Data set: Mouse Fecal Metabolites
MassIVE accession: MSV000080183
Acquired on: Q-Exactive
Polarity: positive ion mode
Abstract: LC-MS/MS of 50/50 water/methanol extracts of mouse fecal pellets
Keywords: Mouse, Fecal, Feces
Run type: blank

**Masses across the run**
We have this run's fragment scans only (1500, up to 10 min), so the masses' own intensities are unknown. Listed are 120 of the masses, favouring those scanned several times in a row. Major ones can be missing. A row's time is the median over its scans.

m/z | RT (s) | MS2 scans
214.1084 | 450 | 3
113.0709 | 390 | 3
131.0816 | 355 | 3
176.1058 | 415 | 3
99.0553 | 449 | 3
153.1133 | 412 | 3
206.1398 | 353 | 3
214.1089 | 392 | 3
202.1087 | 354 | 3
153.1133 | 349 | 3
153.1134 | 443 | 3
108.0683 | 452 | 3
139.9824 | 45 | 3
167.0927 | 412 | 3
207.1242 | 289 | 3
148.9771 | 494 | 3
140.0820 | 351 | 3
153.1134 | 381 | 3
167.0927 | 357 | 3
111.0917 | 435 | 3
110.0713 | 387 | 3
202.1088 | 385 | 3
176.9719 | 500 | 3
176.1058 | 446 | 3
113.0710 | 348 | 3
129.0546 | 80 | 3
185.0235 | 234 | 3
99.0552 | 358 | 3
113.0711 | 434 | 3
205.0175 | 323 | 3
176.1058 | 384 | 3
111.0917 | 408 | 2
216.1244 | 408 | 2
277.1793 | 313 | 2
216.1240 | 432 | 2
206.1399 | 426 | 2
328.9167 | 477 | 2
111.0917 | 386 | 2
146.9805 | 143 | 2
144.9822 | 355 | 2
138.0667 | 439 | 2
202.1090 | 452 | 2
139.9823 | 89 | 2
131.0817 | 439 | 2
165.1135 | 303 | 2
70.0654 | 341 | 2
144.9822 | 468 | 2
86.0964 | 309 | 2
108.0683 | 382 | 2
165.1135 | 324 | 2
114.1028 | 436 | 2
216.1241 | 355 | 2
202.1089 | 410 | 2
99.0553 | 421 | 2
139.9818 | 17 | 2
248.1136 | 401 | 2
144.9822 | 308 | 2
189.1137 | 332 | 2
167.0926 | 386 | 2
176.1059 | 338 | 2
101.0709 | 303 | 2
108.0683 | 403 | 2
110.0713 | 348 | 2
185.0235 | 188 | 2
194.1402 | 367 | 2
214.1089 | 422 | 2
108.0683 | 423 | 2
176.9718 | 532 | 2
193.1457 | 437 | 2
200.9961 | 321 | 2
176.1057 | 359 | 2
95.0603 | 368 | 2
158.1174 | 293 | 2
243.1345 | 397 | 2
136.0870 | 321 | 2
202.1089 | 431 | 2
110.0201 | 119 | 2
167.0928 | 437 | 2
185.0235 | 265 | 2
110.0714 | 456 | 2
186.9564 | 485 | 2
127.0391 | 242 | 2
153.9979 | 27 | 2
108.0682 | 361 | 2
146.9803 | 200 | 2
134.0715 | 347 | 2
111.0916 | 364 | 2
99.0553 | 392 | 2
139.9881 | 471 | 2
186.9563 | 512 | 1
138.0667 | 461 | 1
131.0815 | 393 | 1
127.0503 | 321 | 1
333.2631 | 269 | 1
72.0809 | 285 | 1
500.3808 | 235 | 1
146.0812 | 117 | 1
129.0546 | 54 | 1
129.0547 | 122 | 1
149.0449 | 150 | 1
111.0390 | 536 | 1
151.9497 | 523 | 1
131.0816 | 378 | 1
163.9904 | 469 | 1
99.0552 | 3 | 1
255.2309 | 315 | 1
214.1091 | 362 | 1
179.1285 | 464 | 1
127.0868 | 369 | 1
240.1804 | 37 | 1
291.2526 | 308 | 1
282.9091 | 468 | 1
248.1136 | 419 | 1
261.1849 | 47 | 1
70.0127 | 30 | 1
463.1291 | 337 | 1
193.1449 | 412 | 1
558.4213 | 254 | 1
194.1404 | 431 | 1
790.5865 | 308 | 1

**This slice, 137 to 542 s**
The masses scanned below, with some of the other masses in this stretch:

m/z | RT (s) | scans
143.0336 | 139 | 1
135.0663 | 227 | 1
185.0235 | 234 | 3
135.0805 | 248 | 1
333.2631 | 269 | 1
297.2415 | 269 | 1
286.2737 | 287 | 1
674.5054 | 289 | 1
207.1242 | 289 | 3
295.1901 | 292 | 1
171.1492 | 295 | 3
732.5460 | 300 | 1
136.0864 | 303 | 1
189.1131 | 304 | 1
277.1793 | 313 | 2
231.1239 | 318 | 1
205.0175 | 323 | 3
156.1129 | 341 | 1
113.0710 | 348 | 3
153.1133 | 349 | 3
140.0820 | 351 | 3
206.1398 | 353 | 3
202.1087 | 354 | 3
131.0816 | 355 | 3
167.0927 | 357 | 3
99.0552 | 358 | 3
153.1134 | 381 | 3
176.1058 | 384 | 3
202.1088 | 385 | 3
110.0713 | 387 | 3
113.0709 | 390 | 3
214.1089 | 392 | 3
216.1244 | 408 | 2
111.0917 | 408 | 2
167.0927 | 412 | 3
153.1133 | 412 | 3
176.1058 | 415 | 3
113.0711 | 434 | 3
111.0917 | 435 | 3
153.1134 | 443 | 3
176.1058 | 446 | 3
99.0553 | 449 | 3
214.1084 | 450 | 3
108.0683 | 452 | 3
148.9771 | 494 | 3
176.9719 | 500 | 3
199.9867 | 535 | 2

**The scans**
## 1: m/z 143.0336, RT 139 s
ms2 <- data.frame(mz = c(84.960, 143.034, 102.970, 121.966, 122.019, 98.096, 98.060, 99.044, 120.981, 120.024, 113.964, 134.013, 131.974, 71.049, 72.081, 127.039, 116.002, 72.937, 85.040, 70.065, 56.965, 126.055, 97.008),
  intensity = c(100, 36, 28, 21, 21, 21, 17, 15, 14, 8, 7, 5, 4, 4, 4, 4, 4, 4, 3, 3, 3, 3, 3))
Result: Mass differences fit CO2 to 99.044. No formula scored well. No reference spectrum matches.

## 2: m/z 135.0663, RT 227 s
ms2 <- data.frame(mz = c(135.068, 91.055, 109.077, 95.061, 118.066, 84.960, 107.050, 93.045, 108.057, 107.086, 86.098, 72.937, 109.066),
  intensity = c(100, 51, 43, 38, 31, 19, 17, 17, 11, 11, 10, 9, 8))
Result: No formula scored well. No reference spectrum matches.

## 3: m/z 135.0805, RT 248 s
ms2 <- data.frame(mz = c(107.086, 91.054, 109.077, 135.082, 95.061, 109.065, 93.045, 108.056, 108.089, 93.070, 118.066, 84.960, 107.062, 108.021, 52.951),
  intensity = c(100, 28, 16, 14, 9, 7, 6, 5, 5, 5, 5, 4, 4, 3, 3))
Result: Ion formula probably C9H11O+. Possibly formed in the source.
Peaks:
91.054 C7H7+ (C2H4O lost)
93.070 C7H9+ (C2H2O lost)
107.086 C8H11+ (CO lost)
109.065 C7H9O+ (C2H2 lost)
135.082 C9H11O+ precursor

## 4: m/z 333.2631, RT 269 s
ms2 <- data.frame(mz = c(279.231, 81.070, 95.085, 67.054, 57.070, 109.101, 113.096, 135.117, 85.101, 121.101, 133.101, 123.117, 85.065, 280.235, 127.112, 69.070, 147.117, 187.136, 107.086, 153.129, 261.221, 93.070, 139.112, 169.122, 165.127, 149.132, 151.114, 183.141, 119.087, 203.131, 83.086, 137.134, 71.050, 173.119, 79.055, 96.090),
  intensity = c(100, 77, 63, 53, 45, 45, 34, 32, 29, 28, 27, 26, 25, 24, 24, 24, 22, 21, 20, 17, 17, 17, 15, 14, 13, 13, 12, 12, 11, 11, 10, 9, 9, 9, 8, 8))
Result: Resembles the [M+H]+ spectrum of FA 18:1;O2 (m/z 315.2530); the precursor differs by +H2O. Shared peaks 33, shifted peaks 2. That gives C18H37O5+. Likely change: water added: a hydrated form, or a less dehydrated ion of the same compound. The scaffold is a hypothesis.
Peaks:
57.070 C4H9+
67.054 C5H7+
69.070 C5H9+
71.050 C4H7O+
79.055 C6H7+
81.070 C6H9+
83.086 C6H11+
85.065 C5H9O+
85.101 C6H13+
93.070 C7H9+
95.085 C7H11+
107.086 C8H11+
109.101 C8H13+
113.096 C7H13O+
119.087 C9H11+
121.101 C9H13+
123.117 C9H15+
127.112 C8H15O+
133.101 C10H13+
135.117 C10H15+
137.134 C10H17+
139.112 C9H15O+
147.117 C11H15+
149.132 C11H17+
151.114 C10H15O+
165.127 C11H17O+
169.122 C10H17O2+
261.221 C18H29O+
279.231 C18H31O2+ (3 H2O lost)

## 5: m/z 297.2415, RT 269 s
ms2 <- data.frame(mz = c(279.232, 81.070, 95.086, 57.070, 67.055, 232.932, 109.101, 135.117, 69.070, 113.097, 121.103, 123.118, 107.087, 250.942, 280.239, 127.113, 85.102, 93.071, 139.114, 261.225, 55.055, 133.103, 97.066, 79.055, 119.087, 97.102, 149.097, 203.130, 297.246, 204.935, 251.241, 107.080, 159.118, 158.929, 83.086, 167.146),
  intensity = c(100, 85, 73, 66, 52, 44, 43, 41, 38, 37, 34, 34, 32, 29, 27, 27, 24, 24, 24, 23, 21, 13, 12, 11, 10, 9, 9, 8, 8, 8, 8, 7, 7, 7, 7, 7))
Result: Ion formula C18H33O3+; adduct and structure open.
Peaks:
55.055 C4H7+
57.070 C4H9+
67.055 C5H7+
69.070 C5H9+
79.055 C6H7+
81.070 C6H9+
83.086 C6H11+
85.102 C6H13+
93.071 C7H9+
95.086 C7H11+
97.066 C6H9O+
97.102 C7H13+
107.087 C8H11+ (C10H22O3 lost)
109.101 C8H13+ (C10H20O3 lost)
113.097 C7H13O+ (C11H20O2 lost)
119.087 C9H11+
121.103 C9H13+ (C9H20O3 lost)
123.118 C9H15+ (C9H18O3 lost)
127.113 C8H15O+ (C10H18O2 lost)
133.103 C10H13+
135.117 C10H15+ (C8H18O3 lost)
149.097 C10H13O+
159.118 C12H15+
279.232 C18H31O2+ (H2O lost)
297.246 C18H33O3+ precursor

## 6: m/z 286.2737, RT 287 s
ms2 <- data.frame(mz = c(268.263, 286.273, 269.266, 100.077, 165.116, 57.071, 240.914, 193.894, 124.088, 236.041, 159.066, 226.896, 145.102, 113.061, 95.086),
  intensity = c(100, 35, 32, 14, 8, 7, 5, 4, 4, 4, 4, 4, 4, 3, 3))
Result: Ion formula C17H36NO2+; adduct and structure open.
Peaks:
57.071 C4H9+
100.077 C5H10NO+ (C12H26O lost)
268.263 C17H34NO+ (H2O lost)
286.273 C17H36NO2+ precursor

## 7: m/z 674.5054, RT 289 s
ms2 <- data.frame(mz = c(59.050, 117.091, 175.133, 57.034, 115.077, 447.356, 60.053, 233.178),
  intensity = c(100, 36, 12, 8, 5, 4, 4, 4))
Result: [M+NH4]+ of C33H68O12: PPG (11), CC(O)COC(C)COC(C)COC(C)COC(C)COC(C)COC(C)COC(C)COC(C)COC(C)COC(C)CO. Likely class: Organooxygen compounds.
Peaks:
57.034 C3H5O+
59.050 C3H7O+
115.077 C6H11O2+
117.091 C6H13O2+
175.133 C9H19O3+
Ranked candidates for C33H68O12 [M+NH4]+:
PPG (11), CC(O)COC(C)COC(C)COC(C)COC(C)COC(C)COC(C)COC(C)COC(C)COC(C)COC(C)CO, p=94%
not listed, p=6%

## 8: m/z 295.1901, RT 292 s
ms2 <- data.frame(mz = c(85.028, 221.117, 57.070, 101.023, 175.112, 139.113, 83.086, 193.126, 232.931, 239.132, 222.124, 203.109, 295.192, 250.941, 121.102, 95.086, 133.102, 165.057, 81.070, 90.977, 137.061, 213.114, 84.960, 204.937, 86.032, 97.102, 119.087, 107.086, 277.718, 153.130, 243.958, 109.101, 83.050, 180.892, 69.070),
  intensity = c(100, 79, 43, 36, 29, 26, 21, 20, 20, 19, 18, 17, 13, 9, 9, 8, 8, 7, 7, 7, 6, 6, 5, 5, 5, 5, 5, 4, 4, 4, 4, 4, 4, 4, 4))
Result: Ion C17H27O4+, likely [M+H]+ of C17H26O4; structure open.
Peaks:
57.070 C4H9+
81.070 C6H9+
83.086 C6H11+
85.028 C4H5O2+
95.086 C7H11+
97.102 C7H13+ (C10H14O4 lost)
101.023 C4H5O3+ (C13H22O lost)
107.086 C8H11+ (C9H16O4 lost)
119.087 C9H11+ (C8H16O4 lost)
121.102 C9H13+ (C8H14O4 lost)
133.102 C10H13+ (C7H14O4 lost)
137.061 C8H9O2+ (C9H18O2 lost)
139.113 C9H15O+ (C8H12O3 lost)
175.112 C12H15O+ (C5H12O3 lost)
213.114 C11H17O4+ (C6H10 lost)
221.117 C13H17O3+ (C4H10O lost)
295.192 C17H27O4+ precursor

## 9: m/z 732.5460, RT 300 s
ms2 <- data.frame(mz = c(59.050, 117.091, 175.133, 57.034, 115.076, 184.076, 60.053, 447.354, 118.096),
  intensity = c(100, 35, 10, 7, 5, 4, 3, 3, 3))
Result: [M+NH4]+ of C36H74O13: PPG (12), CC(O)COC(C)COC(C)COC(C)COC(C)COC(C)COC(C)COC(C)COC(C)COC(C)COC(C)COC(C)CO.
Peaks:
57.034 C3H5O+
59.050 C3H7O+
115.076 C6H11O2+
117.091 C6H13O2+
175.133 C9H19O3+
Ranked candidates for C36H74O13 [M+NH4]+:
PPG (12), CC(O)COC(C)COC(C)COC(C)COC(C)COC(C)COC(C)COC(C)COC(C)COC(C)COC(C)COC(C)CO, p=95%
not listed, p=5%

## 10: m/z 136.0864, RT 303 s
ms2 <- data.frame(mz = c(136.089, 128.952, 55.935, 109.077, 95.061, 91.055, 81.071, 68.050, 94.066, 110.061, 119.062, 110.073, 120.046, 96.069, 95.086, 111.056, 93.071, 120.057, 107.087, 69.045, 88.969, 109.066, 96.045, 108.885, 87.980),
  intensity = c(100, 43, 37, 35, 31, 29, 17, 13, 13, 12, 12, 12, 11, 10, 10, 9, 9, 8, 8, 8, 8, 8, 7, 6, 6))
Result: Ion formula probably C7H10N3+.

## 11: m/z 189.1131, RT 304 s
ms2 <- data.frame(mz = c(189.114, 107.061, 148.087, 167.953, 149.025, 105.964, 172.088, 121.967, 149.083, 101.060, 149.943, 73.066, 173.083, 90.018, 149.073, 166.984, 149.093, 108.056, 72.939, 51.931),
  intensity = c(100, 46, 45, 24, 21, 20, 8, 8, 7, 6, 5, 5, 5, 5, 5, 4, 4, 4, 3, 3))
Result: Ion formula C10H13N4+; adduct and structure open.
Peaks:
107.061 C6H7N2+ (C4H6N2 lost)
108.056 C5H6N3+ (C5H7N lost)
148.087 C8H10N3+ (C2H3N lost)
149.083 C7H9N4+ (C3H4 lost)
172.088 C10H10N3+ (NH3 lost)
173.083 C9H9N4+ (CH4 lost)
189.114 C10H13N4+ precursor

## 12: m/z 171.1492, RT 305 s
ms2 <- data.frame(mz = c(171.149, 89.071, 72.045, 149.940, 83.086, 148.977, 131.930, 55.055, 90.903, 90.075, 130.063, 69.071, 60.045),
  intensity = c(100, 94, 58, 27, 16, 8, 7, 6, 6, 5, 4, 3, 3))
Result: Ion C9H19N2O+, likely [M+H]+ of C9H18N2O; structure open.
Peaks:
55.055 C4H7+ (C5H12N2O lost)
72.045 C3H6NO+ (C6H13N lost)
83.086 C6H11+ (C3H8N2O lost)
89.071 C3H9N2O+ (C6H10 lost)
171.149 C9H19N2O+ precursor

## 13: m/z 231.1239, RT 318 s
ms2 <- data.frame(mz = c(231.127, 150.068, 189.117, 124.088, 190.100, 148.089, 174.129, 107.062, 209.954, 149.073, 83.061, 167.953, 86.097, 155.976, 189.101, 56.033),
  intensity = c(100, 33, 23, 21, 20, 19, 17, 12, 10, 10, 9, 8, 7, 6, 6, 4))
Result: Low-mass fragments fit 86.097 C5H12N+, 83.061 C4H7N2+. Commonly read as 86.097 (leucine or isoleucine immonium), though other structures fit. Tentative formulas, best first: C12H15N4O+, score 0.39. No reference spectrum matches.

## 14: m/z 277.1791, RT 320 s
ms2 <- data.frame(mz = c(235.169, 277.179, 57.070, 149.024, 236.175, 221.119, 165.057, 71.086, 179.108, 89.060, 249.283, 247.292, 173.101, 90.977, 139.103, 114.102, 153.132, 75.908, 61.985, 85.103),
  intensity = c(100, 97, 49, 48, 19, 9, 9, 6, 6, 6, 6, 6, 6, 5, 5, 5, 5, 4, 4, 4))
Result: Ion formula probably C17H25O3+.
Peaks:
57.070 C4H9+
71.086 C5H11+
149.024 C8H5O3+ (C9H20 lost)
165.057 C9H9O3+ (C8H16 lost)
179.108 C11H15O2+ (C6H10O lost)
221.119 C13H17O3+ (C4H8 lost)
235.169 C15H23O2+ (C2H2O lost)
277.179 C17H25O3+ precursor
Ranked candidates for C17H24O3 [M+H]+:
(2,6-ditert-butyl-4-formylphenyl) acetate, CC(=O)Oc1c(C(C)(C)C)cc(C=O)cc1C(C)(C)C, p=43%
(2,4-ditert-butyl-6-formylphenyl) acetate, CC(=O)Oc1c(C=O)cc(C(C)(C)C)cc1C(C)(C)C, p=5%
not listed, p=52%

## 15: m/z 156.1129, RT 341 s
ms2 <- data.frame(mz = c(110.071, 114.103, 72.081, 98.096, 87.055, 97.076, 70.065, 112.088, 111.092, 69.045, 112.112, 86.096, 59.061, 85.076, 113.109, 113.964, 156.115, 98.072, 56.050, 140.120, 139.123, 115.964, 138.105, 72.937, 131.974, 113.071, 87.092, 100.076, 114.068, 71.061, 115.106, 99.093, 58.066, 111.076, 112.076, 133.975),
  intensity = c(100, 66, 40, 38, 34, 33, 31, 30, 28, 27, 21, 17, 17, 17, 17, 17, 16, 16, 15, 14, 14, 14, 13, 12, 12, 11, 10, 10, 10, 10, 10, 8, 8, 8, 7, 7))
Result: Ion C7H14N3O+, likely [M+H]+ of C7H13N3O; structure open.
Peaks:
56.050 C3H6N+ (C4H8N2O lost)
58.066 C3H8N+ (C4H6N2O lost)
59.061 C2H7N2+ (C5H7NO lost)
69.045 C3H5N2+ (C4H9NO lost)
70.065 C4H8N+ (C3H6N2O lost)
71.061 C3H7N2+ (C4H7NO lost)
72.081 C4H10N+ (C3H4N2O lost)
85.076 C4H9N2+ (C3H5NO lost)
86.096 C5H12N+ (C2H2N2O lost)
87.055 C3H7N2O+ (C4H7N lost)
87.092 C4H11N2+ (C3H3NO lost)
97.076 C5H9N2+ (C2H5NO lost)
98.072 C4H8N3+ (C3H6O lost)
98.096 C6H12N+ (CH2N2O lost)
99.093 C5H11N2+ (C2H3NO lost)
100.076 C5H10NO+ (C2H4N2 lost)
110.071 C5H8N3+ (C2H6O lost)
111.092 C6H11N2+ (CH3NO lost)
113.071 C5H9N2O+ (C2H5N lost)
113.109 C6H13N2+ (HNCO lost)
114.068 C4H8N3O+ (C3H6 lost)
114.103 C5H12N3+ (C2H2O lost)
138.105 C7H12N3+ (H2O lost)
156.115 C7H14N3O+ precursor

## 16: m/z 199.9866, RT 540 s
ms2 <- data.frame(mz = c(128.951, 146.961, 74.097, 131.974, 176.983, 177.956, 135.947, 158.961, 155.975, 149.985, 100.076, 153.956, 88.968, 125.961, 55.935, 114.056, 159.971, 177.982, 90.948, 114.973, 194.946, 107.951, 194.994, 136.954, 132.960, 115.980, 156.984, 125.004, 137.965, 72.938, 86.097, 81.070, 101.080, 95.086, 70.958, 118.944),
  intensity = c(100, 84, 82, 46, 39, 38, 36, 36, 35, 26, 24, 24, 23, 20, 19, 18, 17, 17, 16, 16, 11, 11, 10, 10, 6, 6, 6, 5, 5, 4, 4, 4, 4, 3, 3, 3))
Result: Likely inorganic or metal-containing ion.

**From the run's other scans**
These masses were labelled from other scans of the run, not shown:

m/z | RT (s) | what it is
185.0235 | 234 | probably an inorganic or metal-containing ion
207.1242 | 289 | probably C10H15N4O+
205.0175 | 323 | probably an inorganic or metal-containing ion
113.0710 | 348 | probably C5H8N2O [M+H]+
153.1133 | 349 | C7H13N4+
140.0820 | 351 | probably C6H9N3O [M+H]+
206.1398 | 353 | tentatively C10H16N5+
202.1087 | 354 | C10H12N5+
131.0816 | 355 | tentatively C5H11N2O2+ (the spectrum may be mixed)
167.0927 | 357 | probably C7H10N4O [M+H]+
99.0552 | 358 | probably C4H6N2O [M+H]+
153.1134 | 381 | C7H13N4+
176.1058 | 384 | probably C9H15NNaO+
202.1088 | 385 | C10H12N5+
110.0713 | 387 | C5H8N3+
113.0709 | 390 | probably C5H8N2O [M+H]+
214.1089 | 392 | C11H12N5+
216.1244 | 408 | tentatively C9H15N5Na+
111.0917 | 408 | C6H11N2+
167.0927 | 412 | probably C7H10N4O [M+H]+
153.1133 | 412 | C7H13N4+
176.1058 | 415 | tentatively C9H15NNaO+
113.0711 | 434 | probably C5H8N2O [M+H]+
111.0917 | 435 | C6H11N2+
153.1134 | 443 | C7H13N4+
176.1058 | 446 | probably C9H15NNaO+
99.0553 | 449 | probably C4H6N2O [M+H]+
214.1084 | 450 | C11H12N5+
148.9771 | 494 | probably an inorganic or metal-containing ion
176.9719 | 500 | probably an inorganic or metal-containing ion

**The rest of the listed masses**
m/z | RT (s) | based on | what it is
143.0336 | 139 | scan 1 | not assigned
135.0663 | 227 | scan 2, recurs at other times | not assigned (perhaps background, or a peak's tail)
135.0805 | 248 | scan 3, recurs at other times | tentatively C9H11O+ (perhaps background, or a peak's tail)
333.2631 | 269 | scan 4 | C18H37O5+
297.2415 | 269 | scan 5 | C18H33O3+
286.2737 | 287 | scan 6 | C17H36NO2+
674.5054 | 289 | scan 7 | PPG (11), C33H68O12 [M+NH4]+, usually a lab contaminant
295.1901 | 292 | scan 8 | probably C17H26O4 [M+H]+
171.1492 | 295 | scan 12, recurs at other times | probably C9H18N2O [M+H]+ (perhaps background, or a peak's tail)
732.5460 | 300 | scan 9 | PPG (12), C36H74O13 [M+NH4]+, usually a lab contaminant
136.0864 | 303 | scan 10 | tentatively C7H10N3+
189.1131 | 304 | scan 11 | C10H13N4+
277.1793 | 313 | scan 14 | tentatively C17H25O3+
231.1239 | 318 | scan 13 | not assigned
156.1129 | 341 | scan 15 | probably C7H13N3O [M+H]+
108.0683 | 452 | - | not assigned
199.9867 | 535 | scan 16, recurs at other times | probably an inorganic or metal-containing ion (perhaps background, or a peak's tail)